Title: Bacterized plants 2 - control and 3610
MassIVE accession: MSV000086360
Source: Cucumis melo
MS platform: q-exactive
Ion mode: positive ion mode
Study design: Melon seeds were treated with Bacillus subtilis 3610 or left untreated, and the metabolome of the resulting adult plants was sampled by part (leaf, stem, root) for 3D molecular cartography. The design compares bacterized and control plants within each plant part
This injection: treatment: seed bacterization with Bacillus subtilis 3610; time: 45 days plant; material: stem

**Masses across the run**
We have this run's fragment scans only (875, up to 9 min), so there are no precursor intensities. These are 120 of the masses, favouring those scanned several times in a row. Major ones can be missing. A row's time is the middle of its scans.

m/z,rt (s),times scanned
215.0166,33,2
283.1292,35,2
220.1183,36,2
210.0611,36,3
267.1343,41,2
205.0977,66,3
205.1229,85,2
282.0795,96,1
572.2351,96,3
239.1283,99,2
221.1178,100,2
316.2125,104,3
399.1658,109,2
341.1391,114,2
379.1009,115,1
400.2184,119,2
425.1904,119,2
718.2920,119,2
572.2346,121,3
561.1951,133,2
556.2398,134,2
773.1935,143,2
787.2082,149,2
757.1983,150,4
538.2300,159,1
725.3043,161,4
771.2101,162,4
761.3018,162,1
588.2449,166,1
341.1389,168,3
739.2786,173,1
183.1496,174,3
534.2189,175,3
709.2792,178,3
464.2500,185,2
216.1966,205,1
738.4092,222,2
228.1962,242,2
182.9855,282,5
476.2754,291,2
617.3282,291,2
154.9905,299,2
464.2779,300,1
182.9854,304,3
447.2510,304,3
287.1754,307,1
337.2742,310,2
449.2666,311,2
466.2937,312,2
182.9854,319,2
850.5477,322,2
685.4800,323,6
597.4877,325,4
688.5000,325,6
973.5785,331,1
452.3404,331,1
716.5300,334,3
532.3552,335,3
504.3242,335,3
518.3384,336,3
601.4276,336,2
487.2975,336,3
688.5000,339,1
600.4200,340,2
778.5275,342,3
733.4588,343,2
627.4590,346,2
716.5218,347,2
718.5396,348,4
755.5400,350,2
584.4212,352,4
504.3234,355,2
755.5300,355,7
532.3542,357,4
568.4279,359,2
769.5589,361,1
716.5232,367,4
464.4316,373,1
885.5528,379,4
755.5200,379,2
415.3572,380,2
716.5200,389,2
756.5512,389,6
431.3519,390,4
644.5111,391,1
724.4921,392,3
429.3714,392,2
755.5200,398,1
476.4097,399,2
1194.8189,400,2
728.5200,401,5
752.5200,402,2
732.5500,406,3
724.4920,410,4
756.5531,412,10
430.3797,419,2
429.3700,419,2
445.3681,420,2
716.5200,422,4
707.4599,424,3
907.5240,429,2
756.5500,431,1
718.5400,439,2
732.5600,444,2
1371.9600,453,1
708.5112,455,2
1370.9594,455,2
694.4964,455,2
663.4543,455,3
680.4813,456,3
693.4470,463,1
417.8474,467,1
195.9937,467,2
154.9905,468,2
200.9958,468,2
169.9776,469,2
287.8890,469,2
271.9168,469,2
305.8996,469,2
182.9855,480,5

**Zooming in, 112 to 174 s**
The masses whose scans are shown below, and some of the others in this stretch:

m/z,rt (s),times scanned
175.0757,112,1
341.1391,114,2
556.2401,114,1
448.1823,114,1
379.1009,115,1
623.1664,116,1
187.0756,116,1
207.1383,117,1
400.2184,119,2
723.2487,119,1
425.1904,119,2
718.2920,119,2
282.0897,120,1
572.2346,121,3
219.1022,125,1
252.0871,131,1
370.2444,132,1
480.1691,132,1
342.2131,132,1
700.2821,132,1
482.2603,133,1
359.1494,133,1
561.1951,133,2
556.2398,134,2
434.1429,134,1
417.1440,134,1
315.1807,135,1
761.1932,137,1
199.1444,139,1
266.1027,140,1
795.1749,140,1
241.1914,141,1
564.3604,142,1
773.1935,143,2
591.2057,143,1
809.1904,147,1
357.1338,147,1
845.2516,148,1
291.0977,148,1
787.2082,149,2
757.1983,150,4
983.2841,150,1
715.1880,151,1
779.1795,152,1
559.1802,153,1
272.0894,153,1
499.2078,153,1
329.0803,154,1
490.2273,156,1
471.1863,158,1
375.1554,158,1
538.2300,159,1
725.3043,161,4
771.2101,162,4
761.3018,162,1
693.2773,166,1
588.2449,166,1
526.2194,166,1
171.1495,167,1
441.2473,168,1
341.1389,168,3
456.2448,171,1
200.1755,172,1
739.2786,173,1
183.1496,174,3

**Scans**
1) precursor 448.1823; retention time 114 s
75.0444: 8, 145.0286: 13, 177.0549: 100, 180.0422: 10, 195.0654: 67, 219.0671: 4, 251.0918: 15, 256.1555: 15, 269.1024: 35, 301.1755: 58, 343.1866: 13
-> Tentatively COc1cc(C=CC(=O)OCC(CO)OC2OC(CO)C(O)C(O)C2O)ccc1O or a related isomer (C19H26O11, [M+NH4]+).
Peak formulas, by exact mass: 269.1024 C13H17O6+ | 256.1555 C13H22NO4+ | 251.0918 C13H15O5+ | 195.0654 C10H11O4+ | 177.0549 C10H9O3+ | 145.0286 C9H5O2+ | 75.0444 C3H7O2+

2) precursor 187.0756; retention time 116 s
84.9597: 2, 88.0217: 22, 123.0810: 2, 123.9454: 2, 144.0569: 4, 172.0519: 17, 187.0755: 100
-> Ion formula C12H11O2+; adduct and structure open. Another ion of the same compound would help confirm this.

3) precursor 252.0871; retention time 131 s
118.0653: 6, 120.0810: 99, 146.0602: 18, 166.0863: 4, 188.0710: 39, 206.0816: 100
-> Likely n-carboxyacetyl-d-phenylalanine, O=C(O)CC(=O)NC(Cc1ccccc1)C(=O)O (C12H13NO5, [M+H]+).
Possible structures for C12H13NO5 [M+H]+ (probability): n-carboxyacetyl-d-phenylalanine, O=C(O)CC(=O)NC(Cc1ccccc1)C(=O)O 75% | none of these 25%
Peak formulas, by exact mass: 206.0816 C11H12NO3+ | 188.0710 C11H10NO2+ | 146.0602 C9H8NO+ | 120.0810 C8H10N+ phenylalanine immonium | 118.0653 C8H8N+

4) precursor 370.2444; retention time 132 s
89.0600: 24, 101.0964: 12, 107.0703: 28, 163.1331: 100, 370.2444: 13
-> Ranked ion formulas (unconfirmed): C16H36NO8+, score 0.83. Top candidate: [M+NH4]+ of C16H32O8. Assuming C16H36NO8+: fragments: 163.1331 C8H19O3+, 107.0703 C4H11O3+, 101.0964 C6H13O+, 89.0600 C4H9O2+. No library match.

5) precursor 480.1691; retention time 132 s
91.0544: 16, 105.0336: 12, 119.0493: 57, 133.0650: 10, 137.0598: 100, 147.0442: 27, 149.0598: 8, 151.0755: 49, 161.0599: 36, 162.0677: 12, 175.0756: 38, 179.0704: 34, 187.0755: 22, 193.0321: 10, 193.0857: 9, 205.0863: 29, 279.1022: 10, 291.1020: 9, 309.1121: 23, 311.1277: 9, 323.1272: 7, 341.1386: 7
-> Tentative composition C23H30NO8S+.
Peak formulas, by exact mass: 341.1386 C20H21O5+ | 323.1272 C20H19O4+ | 311.1277 C19H19O4+ | 309.1121 C19H17O4+ | 279.1022 C18H15O3+ | 205.0863 C12H13O3+ | 193.0857 C11H13O3+ | 193.0321 C10H9O2S+ | 187.0755 C12H11O2+ | 179.0704 C10H11O3+ | 175.0756 C11H11O2+ | 162.0677 C10H10O2+• | 161.0599 C10H9O2+ | 151.0755 C9H11O2+ | 149.0598 C9H9O2+ | 147.0442 C9H7O2+ | 137.0598 C8H9O2+ | 133.0650 C9H9O+ | 119.0493 C8H7O+ | 105.0336 C7H5O+ | 91.0544 C7H7+

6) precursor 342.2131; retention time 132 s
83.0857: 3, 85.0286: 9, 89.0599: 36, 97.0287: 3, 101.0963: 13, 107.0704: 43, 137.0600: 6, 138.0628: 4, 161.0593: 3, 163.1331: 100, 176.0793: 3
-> Likely CCCCOCCOCCOC1OC(CO)C(O)C(O)C1O or a close isomer (C14H28O8, [M+NH4]+).
Peak formulas, by exact mass: 163.1331 C8H19O3+ | 137.0600 C8H9O2+ | 107.0704 C4H11O3+ | 101.0963 C6H13O+ | 89.0599 C4H9O2+ | 85.0286 C4H5O2+

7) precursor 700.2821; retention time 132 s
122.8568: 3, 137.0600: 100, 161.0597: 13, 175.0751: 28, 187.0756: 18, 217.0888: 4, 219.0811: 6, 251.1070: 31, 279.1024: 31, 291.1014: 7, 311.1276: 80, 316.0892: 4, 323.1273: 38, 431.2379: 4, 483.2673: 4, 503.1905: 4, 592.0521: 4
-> Tentatively COc1cc(C2Oc3c(OC)cc(C=CCOC4OC(CO)C(O)C(O)C4O)cc3C2CO)ccc1OC1OC(CO)C(O)C(O)C1O or a related isomer (C32H42O16, [M+NH4]+).
Peak formulas, by exact mass: 323.1273 C20H19O4+ | 311.1276 C19H19O4+ | 291.1014 C19H15O3+ | 279.1024 C18H15O3+ | 251.1070 C17H15O2+ | 219.0811 C16H11O+ | 187.0756 C12H11O2+ | 175.0751 C11H11O2+ | 161.0597 C10H9O2+ | 137.0600 C8H9O2+

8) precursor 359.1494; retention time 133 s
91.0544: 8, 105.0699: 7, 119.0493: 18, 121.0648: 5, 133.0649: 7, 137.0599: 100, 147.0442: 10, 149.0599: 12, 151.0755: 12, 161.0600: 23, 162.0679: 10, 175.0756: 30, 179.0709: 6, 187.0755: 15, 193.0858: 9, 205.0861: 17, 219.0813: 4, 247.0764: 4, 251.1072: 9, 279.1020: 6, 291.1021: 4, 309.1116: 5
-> Tentatively COc1cc(C(O)C(CO)Oc2ccc(C=CCO)cc2OC)ccc1O (C20H24O7, [M+H-H2O]+).
Possible structures for C20H24O7 [M+H-H2O]+ (probability): COc1cc(C(O)C(CO)Oc2ccc(C=CCO)cc2OC)ccc1O 59% | none of these 41%
Peak formulas, by exact mass: 309.1116 C19H17O4+ | 291.1021 C19H15O3+ | 279.1020 C18H15O3+ | 251.1072 C17H15O2+ | 205.0861 C12H13O3+ | 193.0858 C11H13O3+ | 187.0755 C12H11O2+ | 179.0709 C10H11O3+ | 175.0756 C11H11O2+ | 162.0679 C10H10O2+• | 161.0600 C10H9O2+ | 151.0755 C9H11O2+ | 149.0599 C9H9O2+ | 147.0442 C9H7O2+ | 137.0599 C8H9O2+ | 133.0649 C9H9O+ | 121.0648 C8H9O+ | 119.0493 C8H7O+ | 105.0699 C8H9+ | 91.0544 C7H7+

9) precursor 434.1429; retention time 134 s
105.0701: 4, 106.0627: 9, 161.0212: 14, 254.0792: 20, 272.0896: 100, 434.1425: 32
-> Losses from the precursor: C6H10O5 to 272.0896, C6H12O6 to 254.0792. Ranked ion formulas (unconfirmed): C19H25NNaO9+, score 0.54; C14H29NO12P+, score 0.09. Top candidate: [M+Na]+ of C19H25NO9. Assuming C19H25NNaO9+: assigned product ions: 272.0896 C13H15NNaO4+, 254.0792 C13H13NNaO3+, 161.0212 C7H6NaO3+, 106.0627 C5H9NNa+. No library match.

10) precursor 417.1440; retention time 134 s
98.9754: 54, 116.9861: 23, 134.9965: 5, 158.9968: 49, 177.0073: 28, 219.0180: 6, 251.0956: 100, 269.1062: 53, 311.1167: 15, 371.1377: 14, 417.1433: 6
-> Reads as metal adduct ion.

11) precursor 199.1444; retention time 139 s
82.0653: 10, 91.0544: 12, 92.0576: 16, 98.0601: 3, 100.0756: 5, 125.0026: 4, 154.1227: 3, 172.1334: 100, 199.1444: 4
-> Ion formula C10H19N2O2+; adduct and structure open. A better scan would help confirm this.
Peak formulas, by exact mass: 199.1444 precursor | 172.1334 C9H18NO2+ | 100.0756 C5H10NO+ | 91.0544 C7H7+ | 82.0653 C5H8N+

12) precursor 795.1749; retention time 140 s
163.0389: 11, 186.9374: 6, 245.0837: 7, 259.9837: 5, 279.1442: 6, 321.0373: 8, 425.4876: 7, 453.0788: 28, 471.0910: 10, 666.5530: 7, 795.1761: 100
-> C36H36NaO19+; most likely C36H36O19 as [M+Na]+. No structure assigned.
Possible structures for C36H36O19 [M+Na]+ (probability): CC1OC(Oc2cc(O)c3c(=O)c(OC4OC(COC(=O)C=Cc5ccc(O)c(O)c5)C(O)C(O)C4O)c(-c4ccc(O)c(O)c4)oc3c2)C(O)C(O)C1O 9% | O=C(C=Cc1ccc(O)c(O)c1)OCC1OC(Oc2c(-c3ccc(O)cc3)oc3cc(OC4OC(CO)C(O)C(O)C4O)cc(O)c3c2=O)C(O)C(O)C1O 6% | CC1OC(Oc2c(-c3ccc(O)c(OC4OC(COC(=O)C=Cc5ccc(O)c(O)c5)C(O)C(O)C4O)c3)oc3cc(O)cc(O)c3c2=O)C(O)C(O)C1O 3% | none of these 82%
Peak formulas, by exact mass: 795.1761 precursor | 453.0788 C21H18NaO10+ | 321.0373 C16H10NaO6+ | 279.1442 C12H23O7+ | 163.0389 C9H7O3+

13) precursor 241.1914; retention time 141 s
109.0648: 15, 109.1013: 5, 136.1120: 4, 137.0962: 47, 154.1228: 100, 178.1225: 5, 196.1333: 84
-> C13H25N2O2+; most likely C13H24N2O2 as [M+H]+. No structure assigned.
Peak formulas, by exact mass: 196.1333 C11H18NO2+ | 178.1225 C11H16NO+ | 154.1228 C9H16NO+ | 137.0962 C9H13O+ | 109.1013 C8H13+ | 109.0648 C7H9O+

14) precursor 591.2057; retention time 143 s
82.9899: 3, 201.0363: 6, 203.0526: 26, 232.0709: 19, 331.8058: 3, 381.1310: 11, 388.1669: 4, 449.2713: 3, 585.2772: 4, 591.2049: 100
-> Tentative composition C27H36NaO13+.
Possible structures for C27H36O13 [M+Na]+ (probability): Guaiacylglycerol beta-sinapyl ether 7-O-glucoside, COc1cc(C(OC2OC(CO)C(O)C(O)C2O)C(CO)Oc2c(OC)cc(C=CCO)cc2OC)ccc1O 12% | COc1cc(C(O)C(COC2OC(CO)C(O)C(O)C2O)Oc2c(OC)cc(C=CCO)cc2OC)ccc1O 4% | none of these 84%
Peak formulas, by exact mass: 591.2049 precursor | 388.1669 C25H24O4+• | 381.1310 C20H22NaO6+ | 232.0709 C11H13NaO4+• | 203.0526 C6H12NaO6+ | 201.0363 C6H10NaO6+

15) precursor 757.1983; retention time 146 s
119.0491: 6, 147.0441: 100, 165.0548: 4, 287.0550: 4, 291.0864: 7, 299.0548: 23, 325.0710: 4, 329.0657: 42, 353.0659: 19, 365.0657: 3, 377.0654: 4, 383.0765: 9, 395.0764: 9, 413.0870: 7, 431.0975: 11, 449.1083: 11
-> Level 3: C36H36O18 | [M+H]+ | Isoorientin-2''-O-(6'''-(E)-P-coumaroyl)-glucoside or isomer | O=C(C=Cc1ccc(O)cc1)OCC1OC(OC2C(c3c(O)cc4oc(-c5ccc(O)c(O)c5)cc(=O)c4c3O)OC(CO)C(O)C2O)C(O)C(O)C1O.
Peak formulas, by exact mass: 449.1083 C21H21O11+ | 413.0870 C21H17O9+ | 383.0765 C20H15O8+ | 377.0654 C21H13O7+ | 353.0659 C19H13O7+ | 329.0657 C17H13O7+ | 299.0548 C16H11O6+ | 291.0864 C15H15O6+ | 287.0550 C15H11O6+ | 165.0548 C9H9O3+ | 147.0441 C9H7O2+

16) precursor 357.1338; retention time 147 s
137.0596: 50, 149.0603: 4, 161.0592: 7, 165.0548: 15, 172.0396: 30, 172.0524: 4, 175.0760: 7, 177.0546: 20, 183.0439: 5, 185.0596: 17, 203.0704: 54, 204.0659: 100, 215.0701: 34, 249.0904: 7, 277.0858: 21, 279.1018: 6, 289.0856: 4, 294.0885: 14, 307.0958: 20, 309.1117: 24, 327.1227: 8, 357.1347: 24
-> Ion formula C20H21O6+; adduct and structure open.
Possible structures (probability): Balanophonin, COc1cc(C2Oc3c(OC)cc(C=CC=O)cc3C2CO)ccc1O as [M+H]+ 17% | Erythro-Guaiacylglycerol-beta-coniferyl aldehyde ether, COc1cc(C(O)C(CO)Oc2ccc(C=CC=O)cc2OC)ccc1O as [M+H-H2O]+ 4% | Pluviatilol, COc1cc(C2OCC3C(c4ccc5c(c4)OCO5)OCC23)ccc1O as [M+H]+ 3% | none of these 76%
Peak formulas, by exact mass: 357.1347 precursor | 327.1227 C19H19O5+ | 309.1117 C19H17O4+ | 307.0958 C19H15O4+ | 294.0885 C18H14O4+• | 289.0856 C19H13O3+ | 279.1018 C18H15O3+ | 277.0858 C18H13O3+ | 249.0904 C17H13O2+ | 215.0701 C13H11O3+ | 203.0704 C12H11O3+ | 185.0596 C12H9O2+ | 183.0439 C12H7O2+ | 177.0546 C10H9O3+ | 175.0760 C11H11O2+ | 165.0548 C9H9O3+ | 161.0592 C10H9O2+ | 149.0603 C9H9O2+ | 137.0596 C8H9O2+

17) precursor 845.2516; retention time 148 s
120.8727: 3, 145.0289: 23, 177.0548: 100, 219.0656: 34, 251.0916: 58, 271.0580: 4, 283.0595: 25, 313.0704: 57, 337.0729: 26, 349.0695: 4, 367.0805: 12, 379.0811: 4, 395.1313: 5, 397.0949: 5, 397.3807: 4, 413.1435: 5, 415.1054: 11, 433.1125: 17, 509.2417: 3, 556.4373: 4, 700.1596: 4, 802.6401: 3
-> C40H45O20+; most likely C40H44O20 as [M+H]+. No structure assigned. Likely class: Flavonoids.
Peak formulas, by exact mass: 433.1125 C21H21O10+ | 413.1435 C19H25O10+ | 367.0805 C20H15O7+ | 349.0695 C20H13O6+ | 313.0704 C17H13O6+ | 283.0595 C16H11O5+ | 251.0916 C13H15O5+ | 219.0656 C12H11O4+ | 177.0548 C10H9O3+ | 145.0289 C9H5O2+

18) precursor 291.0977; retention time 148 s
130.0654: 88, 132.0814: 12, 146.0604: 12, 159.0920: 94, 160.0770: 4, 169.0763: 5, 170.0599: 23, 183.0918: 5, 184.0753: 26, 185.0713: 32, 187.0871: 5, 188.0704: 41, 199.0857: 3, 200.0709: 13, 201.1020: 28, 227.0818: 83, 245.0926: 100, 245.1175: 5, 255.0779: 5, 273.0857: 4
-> Tentatively Malonyltryptophan, O=C(O)CC(=O)NC(Cc1c[nH]c2ccccc12)C(=O)O (C14H14N2O5, [M+H]+).
Possible structures for C14H14N2O5 [M+H]+ (probability): Malonyltryptophan, O=C(O)CC(=O)NC(Cc1c[nH]c2ccccc12)C(=O)O 68% | none of these 32%
Peak formulas, by exact mass: 245.0926 C13H13N2O3+ | 227.0818 C13H11N2O2+ | 201.1020 C12H13N2O+ | 200.0709 C12H10NO2+ | 188.0704 C11H10NO2+ | 187.0871 C11H11N2O+ | 185.0713 C11H9N2O+ | 184.0753 C12H10NO+ | 183.0918 C12H11N2+ | 170.0599 C11H8NO+ | 169.0763 C11H9N2+ | 159.0920 C10H11N2+ | 146.0604 C9H8NO+ | 132.0814 C9H10N+ | 130.0654 C9H8N+

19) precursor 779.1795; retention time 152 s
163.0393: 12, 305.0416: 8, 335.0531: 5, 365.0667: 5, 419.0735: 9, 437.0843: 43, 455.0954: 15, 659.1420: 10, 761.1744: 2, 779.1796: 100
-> Appears at about the same time as scan 15, and the two masses fit one molecule, C36H36O18, as [M+H]+ there and [M+Na]+ here. Going by this scan only: Tentatively Isovitexin 7-O-(6'''-caffeoyl)-glucopyranoside, O=C(C=Cc1ccc(O)c(O)c1)OCC1OC(Oc2cc3oc(-c4ccc(O)cc4)cc(=O)c3c(O)c2C2OC(CO)C(O)C(O)C2O)C(O)C(O)C1O or a related isomer (C36H36O18, [M+Na]+). Likely class: Flavonoids.
Possible structures for C36H36O18 [M+Na]+ (probability): Isovitexin 7-O-(6'''-caffeoyl)-glucopyranoside, O=C(C=Cc1ccc(O)c(O)c1)OCC1OC(Oc2cc3oc(-c4ccc(O)cc4)cc(=O)c3c(O)c2C2OC(CO)C(O)C(O)C2O)C(O)C(O)C1O 13% | O=C(C=Cc1ccc(O)c(O)c1)OCC1OC(OC2C(c3c(O)cc4oc(-c5ccc(O)cc5)cc(=O)c4c3O)OC(CO)C(O)C2O)C(O)C(O)C1O 6% | none of these 81%
Peak formulas, by exact mass: 779.1796 precursor | 659.1420 C34H27O14+ | 455.0954 C21H20NaO10+ | 437.0843 C21H18NaO9+ | 419.0735 C21H16NaO8+ | 365.0667 C20H13O7+ | 335.0531 C17H12NaO6+ | 305.0416 C16H10NaO5+ | 163.0393 C9H7O3+

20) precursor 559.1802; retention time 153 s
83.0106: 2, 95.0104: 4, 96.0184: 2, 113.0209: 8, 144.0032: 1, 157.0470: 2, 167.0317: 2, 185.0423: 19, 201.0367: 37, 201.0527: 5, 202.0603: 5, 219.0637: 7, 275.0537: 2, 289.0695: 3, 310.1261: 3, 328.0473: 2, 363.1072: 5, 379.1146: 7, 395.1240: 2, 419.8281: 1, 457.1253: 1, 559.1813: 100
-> C26H32NaO12+; most likely C26H32O12 as [M+Na]+. No structure assigned.
Possible structures for C26H32O12 [M+Na]+ (probability): 1-Hydroxypinoresinol 1-O-glucoside, COc1cc(C2OCC3(OC4OC(CO)C(O)C(O)C4O)C(c4ccc(O)c(OC)c4)OCC23)ccc1O 8% | COc1cc(C(=O)C(CO)Oc2ccc(C=CCOC3OC(CO)C(O)C(O)C3O)cc2OC)ccc1O (in silico) 8% | none of these 84%
Peak formulas, by exact mass: 559.1813 precursor | 379.1146 C20H20NaO6+ | 363.1072 C18H19O8+ | 289.0695 C13H14NaO6+ | 275.0537 C12H12NaO6+ | 219.0637 C10H12NaO4+ | 202.0603 C10H11NaO3+• | 201.0527 C10H10NaO3+ | 201.0367 C6H10NaO6+ | 185.0423 C6H10NaO5+ | 167.0317 C6H8NaO4+ | 157.0470 C5H10NaO4+ | 113.0209 C3H6NaO3+ | 95.0104 C3H4NaO2+ | 83.0106 C2H4NaO2+

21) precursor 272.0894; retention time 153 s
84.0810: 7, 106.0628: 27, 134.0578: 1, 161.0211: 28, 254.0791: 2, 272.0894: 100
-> C13H15NNaO4+; most likely C13H15NO4 as [M+Na]+. No structure assigned.
Possible structures for C13H15NO4 [M+Na]+ (probability): 1-(3-hydroxybenzoyl)piperidine-2-carboxylic acid, O=C(O)C1CCCCN1C(=O)c1cccc(O)c1 17% | none of these 83%
Peak formulas, by exact mass: 272.0894 precursor | 254.0791 C13H13NNaO3+ | 161.0211 C7H6NaO3+ | 106.0628 C5H9NNa+ | 84.0810 C5H10N+

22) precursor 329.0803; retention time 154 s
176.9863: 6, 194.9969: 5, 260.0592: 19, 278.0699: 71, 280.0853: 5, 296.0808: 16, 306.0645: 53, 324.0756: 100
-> Reads as metal adduct ion.

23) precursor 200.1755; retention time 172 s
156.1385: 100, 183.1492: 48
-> Tentative composition C10H22N3O+.
Peak formulas, by exact mass: 183.1492 C10H19N2O+ | 156.1385 C9H18NO+

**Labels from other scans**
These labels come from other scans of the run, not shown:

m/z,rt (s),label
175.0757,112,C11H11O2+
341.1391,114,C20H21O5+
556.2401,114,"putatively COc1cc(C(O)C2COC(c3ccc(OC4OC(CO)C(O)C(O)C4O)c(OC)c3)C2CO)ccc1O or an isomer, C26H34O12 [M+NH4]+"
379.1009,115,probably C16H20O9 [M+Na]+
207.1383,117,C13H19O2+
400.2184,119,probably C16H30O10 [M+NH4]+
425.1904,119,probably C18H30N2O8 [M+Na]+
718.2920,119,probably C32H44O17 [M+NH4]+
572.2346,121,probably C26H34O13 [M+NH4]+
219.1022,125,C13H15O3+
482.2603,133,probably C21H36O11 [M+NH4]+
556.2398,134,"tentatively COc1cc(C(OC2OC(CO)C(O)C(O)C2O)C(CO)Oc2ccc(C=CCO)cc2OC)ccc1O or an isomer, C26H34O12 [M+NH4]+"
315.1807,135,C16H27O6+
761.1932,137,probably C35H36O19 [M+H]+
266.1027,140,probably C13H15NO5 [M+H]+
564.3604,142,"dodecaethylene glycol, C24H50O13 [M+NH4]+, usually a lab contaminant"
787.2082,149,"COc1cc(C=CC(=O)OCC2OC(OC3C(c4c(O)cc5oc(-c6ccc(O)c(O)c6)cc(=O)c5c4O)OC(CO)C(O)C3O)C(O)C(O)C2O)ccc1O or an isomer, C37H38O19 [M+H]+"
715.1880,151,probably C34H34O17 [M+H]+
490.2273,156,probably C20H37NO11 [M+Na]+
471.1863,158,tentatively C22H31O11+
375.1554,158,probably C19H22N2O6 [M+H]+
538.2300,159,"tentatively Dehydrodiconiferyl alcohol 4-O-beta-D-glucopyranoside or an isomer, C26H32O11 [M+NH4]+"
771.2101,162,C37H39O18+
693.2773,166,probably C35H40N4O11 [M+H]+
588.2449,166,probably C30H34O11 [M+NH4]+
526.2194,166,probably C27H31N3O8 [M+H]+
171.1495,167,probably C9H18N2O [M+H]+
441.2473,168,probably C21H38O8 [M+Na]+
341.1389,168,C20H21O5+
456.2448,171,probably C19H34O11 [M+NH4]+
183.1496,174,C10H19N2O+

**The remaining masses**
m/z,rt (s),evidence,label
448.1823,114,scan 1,"tentatively COc1cc(C=CC(=O)OCC(CO)OC2OC(CO)C(O)C(O)C2O)ccc1O or an isomer, C19H26O11 [M+NH4]+"
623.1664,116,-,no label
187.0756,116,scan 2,probably C12H11O2+
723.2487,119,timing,probably [M+Na]+ of the molecule that gives 718.2920 (C32H44O17)
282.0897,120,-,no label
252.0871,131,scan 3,"likely n-carboxyacetyl-d-phenylalanine, C12H13NO5 [M+H]+"
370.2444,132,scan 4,no label
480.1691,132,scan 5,tentatively C23H30NO8S+
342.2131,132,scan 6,"likely CCCCOCCOCCOC1OC(CO)C(O)C(O)C1O or an isomer, C14H28O8 [M+NH4]+, usually a lab contaminant"
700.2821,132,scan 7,"tentatively COc1cc(C2Oc3c(OC)cc(C=CCOC4OC(CO)C(O)C(O)C4O)cc3C2CO)ccc1OC1OC(CO)C(O)C(O)C1O or an isomer, C32H42O16 [M+NH4]+"
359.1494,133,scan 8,"tentatively COc1cc(C(O)C(CO)Oc2ccc(C=CCO)cc2OC)ccc1O, C20H24O7 [M+H-H2O]+"
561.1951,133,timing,probably [M+Na]+ of the molecule that gives 556.2398 (C26H34O12)
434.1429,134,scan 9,no label
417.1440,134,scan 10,probably a metal adduct ion
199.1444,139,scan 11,probably C10H19N2O2+
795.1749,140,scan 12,probably C36H36O19 [M+Na]+
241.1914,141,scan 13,probably C13H24N2O2 [M+H]+
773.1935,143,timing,probably [M+H]+ of the molecule that gives 795.1749 (C36H36O19)
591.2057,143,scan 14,tentatively C27H36NaO13+
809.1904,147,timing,probably [M+Na]+ of the molecule that gives 787.2082 (C37H38O19)
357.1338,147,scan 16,C20H21O6+
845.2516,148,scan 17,probably C40H44O20 [M+H]+
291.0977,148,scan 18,"tentatively Malonyltryptophan, C14H14N2O5 [M+H]+"
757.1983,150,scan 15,"tentatively Isoorientin-2''-O-(6'''-(E)-P-coumaroyl)-glucoside or an isomer, C36H36O18 [M+H]+"
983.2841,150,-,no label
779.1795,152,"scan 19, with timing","tentatively Isovitexin 7-O-(6'''-caffeoyl)-glucopyranoside or an isomer, C36H36O18 [M+Na]+, though it may just be [M+Na]+ of the molecule that gives 757.1983 (C36H36O18)"
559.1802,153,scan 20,probably C26H32O12 [M+Na]+
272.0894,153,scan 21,probably C13H15NO4 [M+Na]+
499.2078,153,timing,probably [2M+H]+ of the molecule that gives 272.0894 (C13H15NO4)
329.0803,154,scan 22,probably a metal adduct ion
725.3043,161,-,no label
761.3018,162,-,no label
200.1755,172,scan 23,tentatively C10H22N3O+
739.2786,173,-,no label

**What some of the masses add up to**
- At 119 s, 2 masses probably come from one molecule, C32H44O17: 718.2920 [M+NH4]+ and 723.2487 [M+Na]+.
- At 134 s, 2 masses probably come from one molecule, tentatively COc1cc(C(OC2OC(CO)C(O)C(O)C2O)C(CO)Oc2ccc(C=CCO)cc2OC)ccc1O or an isomer (C26H34O12): 556.2398 [M+NH4]+ and 561.1951 [M+Na]+.
- At 140 s, 2 masses probably come from one molecule, C36H36O19: 795.1749 [M+Na]+ and 773.1935 [M+H]+.
- At 149 s, 2 masses probably come from one molecule, COc1cc(C=CC(=O)OCC2OC(OC3C(c4c(O)cc5oc(-c6ccc(O)c(O)c6)cc(=O)c5c4O)OC(CO)C(O)C3O)C(O)C(O)C2O)ccc1O or an isomer (C37H38O19): 787.2082 [M+H]+ and 809.1904 [M+Na]+.
- At 153 s, 2 masses probably come from one molecule, C13H15NO4: 272.0894 [M+Na]+ and 499.2078 [2M+H]+.